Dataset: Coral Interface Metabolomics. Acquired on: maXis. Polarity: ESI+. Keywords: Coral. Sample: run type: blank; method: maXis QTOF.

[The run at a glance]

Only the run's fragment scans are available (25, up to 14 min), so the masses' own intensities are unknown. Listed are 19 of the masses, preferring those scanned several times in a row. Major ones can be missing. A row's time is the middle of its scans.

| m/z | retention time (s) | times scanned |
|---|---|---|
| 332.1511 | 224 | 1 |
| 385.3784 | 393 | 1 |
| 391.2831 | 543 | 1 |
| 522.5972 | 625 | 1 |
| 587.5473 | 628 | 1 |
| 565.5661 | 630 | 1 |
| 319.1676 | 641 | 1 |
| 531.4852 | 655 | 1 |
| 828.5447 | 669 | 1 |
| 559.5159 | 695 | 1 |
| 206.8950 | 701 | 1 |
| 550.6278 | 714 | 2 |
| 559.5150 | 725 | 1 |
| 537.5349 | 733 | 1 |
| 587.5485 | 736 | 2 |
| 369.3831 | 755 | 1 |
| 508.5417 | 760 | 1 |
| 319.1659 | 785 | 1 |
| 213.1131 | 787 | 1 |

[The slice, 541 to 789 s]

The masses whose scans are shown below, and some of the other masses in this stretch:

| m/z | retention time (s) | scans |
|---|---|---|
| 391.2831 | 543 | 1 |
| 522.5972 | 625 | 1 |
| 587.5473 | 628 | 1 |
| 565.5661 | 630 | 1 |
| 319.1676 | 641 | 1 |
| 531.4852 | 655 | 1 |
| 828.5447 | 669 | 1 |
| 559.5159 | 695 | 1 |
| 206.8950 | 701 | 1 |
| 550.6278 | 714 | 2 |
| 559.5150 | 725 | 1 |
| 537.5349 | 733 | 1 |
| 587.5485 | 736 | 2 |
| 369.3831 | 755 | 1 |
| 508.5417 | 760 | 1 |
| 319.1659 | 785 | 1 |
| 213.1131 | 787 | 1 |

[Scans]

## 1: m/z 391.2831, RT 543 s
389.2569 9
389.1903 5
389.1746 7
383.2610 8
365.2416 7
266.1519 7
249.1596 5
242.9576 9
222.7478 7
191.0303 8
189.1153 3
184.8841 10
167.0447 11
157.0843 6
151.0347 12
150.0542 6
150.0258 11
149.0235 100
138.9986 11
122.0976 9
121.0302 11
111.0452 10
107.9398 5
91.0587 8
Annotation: Tentatively Dioctyl Phthalate, CCCCCCCCOC(=O)c1ccccc1C(=O)OCCCCCCCC or a related isomer (C24H38O4, [M+H]+). (p = 0.60). Class: Benzene and substituted derivatives.
Annotated peaks: 149.0235 C8H5O3+
Possible structures for C24H38O4 [M+H]+ (probability): Dioctyl Phthalate, CCCCCCCCOC(=O)c1ccccc1C(=O)OCCCCCCCC (0.07); 2-O-octan-3-yl 1-O-octyl benzene-1,2-dicarboxylate, CCCCCCCCOC(=O)c1ccccc1C(=O)OC(CC)CCCCC (0.06); 2-hexadecoxycarbonylbenzoic acid, CCCCCCCCCCCCCCCCOC(=O)c1ccccc1C(=O)O (0.04); not listed (0.83)

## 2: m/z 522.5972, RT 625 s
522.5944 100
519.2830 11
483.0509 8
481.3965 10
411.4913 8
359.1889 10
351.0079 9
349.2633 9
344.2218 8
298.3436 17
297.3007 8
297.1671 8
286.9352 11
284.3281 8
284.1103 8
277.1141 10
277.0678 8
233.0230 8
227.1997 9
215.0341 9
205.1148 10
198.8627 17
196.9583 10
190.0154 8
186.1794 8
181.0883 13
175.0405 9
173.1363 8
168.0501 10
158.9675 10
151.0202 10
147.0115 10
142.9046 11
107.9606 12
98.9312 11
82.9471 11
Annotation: Tentative composition C36H76N+. Some main peaks are unassigned, so the spectrum may be mixed.

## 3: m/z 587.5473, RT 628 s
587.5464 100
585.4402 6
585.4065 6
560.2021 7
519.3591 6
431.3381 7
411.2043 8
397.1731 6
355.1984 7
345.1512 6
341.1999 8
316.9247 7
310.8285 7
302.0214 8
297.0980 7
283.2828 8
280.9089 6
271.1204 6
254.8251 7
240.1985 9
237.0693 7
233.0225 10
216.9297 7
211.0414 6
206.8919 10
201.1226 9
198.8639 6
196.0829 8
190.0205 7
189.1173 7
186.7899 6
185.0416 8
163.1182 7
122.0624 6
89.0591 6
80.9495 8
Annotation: Tentative composition C36H72N2NaO2+. Another ion of the same compound would help confirm this.

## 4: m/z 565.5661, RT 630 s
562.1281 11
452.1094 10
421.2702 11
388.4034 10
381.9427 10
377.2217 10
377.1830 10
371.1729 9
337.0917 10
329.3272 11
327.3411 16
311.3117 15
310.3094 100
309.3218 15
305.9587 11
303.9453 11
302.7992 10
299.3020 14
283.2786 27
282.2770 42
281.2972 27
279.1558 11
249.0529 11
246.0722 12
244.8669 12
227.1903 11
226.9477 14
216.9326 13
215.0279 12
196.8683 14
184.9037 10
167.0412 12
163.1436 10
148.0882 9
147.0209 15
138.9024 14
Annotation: Tentative composition C36H73N2O2+. Some main peaks are unassigned, so the spectrum may be mixed.

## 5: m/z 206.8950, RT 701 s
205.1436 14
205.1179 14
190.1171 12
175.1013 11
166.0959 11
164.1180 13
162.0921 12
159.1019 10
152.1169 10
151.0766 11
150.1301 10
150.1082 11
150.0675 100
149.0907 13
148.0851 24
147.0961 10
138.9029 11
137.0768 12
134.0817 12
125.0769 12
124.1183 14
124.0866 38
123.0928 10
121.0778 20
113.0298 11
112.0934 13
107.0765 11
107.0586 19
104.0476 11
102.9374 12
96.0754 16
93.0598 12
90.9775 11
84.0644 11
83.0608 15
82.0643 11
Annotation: Tentative composition C5HBrKN2+. Some main peaks are unassigned, so the spectrum may be mixed.

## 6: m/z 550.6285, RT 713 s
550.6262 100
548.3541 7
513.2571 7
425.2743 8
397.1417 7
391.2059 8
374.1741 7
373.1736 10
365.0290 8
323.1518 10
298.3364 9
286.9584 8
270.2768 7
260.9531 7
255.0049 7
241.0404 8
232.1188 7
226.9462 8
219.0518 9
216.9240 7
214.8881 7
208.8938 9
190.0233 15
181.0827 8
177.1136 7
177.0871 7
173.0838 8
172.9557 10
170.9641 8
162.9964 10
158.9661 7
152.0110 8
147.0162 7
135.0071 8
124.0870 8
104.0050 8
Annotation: Tentative composition C38H80N+. A better scan would help confirm this.

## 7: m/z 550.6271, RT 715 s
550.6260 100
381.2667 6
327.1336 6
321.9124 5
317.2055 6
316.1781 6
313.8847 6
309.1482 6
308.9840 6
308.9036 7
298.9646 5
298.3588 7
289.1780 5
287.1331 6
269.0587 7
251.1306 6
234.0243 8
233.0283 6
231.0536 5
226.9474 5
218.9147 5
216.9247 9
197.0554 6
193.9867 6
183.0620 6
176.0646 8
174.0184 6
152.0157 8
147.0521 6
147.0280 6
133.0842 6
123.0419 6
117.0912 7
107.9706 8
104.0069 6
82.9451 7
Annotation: Tentative composition C38H80N+. A better scan would help confirm this.

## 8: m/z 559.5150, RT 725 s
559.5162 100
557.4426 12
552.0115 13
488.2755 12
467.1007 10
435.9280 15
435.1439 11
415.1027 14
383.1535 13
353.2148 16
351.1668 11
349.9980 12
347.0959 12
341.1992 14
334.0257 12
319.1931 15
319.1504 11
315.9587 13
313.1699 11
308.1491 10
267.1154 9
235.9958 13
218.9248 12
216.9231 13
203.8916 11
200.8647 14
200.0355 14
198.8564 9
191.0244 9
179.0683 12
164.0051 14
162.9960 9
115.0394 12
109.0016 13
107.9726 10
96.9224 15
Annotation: Tentative composition C34H68N2NaO2+. Another ion of the same compound would help confirm this. Some main peaks are unassigned, so the spectrum may be mixed.

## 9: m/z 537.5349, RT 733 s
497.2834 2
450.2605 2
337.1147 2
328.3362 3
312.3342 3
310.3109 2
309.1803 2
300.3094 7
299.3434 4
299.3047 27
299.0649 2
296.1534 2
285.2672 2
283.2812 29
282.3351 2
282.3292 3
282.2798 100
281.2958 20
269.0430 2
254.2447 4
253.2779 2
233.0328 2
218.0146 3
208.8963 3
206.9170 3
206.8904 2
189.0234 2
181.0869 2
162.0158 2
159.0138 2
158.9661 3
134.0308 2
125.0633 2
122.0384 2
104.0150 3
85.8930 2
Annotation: Ion C34H69N2O2+, likely [M+H]+ of C34H68N2O2; structure open. A better scan would help confirm this. (p = 0.78).
Annotated peaks: 299.3047 C18H39N2O+; 282.2798 C18H36NO+; 281.2958 C18H37N2+
Possible structures for C34H68N2O2 [M+H]+ (probability): N-[2-(hexadecanoylamino)ethyl]hexadecanamide, CCCCCCCCCCCCCCCC(=O)NCCNC(=O)CCCCCCCCCCCCCCC (0.28); 2-hexyl-N-[2-(2-hexyldecanoylamino)ethyl]decanamide, CCCCCCCCC(CCCCCC)C(=O)NCCNC(=O)C(CCCCCC)CCCCCCCC (0.04); not listed (0.68)

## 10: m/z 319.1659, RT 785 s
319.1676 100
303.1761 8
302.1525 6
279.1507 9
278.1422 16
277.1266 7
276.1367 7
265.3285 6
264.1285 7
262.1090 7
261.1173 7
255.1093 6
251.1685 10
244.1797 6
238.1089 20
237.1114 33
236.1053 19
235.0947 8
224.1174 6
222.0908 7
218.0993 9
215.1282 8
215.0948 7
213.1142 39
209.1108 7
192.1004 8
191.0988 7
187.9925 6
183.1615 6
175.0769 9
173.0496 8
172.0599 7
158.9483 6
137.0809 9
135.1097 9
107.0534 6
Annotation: Formula: undetermined. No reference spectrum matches.

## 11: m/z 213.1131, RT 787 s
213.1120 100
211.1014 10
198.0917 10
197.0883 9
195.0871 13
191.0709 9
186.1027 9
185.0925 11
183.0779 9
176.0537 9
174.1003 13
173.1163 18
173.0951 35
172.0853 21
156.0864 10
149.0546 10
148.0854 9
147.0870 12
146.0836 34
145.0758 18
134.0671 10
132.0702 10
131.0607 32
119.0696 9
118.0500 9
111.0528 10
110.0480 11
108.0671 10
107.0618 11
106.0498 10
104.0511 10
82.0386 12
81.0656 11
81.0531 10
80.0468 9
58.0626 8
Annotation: Tentative composition C12H13N4+.

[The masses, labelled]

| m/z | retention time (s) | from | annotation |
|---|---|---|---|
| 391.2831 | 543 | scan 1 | tentatively Dioctyl Phthalate or an isomer, C24H38O4 [M+H]+, usually a lab contaminant |
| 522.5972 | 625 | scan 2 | tentatively C36H76N+ (the spectrum may be mixed) |
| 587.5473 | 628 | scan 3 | tentatively C36H72N2NaO2+ |
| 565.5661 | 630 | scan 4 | tentatively C36H73N2O2+ (the spectrum may be mixed) |
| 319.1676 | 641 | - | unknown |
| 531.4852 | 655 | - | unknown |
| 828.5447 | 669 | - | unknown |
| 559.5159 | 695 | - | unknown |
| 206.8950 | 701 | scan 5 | tentatively C5HBrKN2+ (the spectrum may be mixed) |
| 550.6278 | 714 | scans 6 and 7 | tentatively C38H80N+ |
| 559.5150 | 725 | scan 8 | tentatively C34H68N2NaO2+ (the spectrum may be mixed) |
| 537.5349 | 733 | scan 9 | probably C34H68N2O2 [M+H]+ |
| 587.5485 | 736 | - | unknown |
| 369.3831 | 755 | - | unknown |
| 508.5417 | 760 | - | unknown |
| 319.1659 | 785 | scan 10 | unknown |
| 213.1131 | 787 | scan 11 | tentatively C12H13N4+ |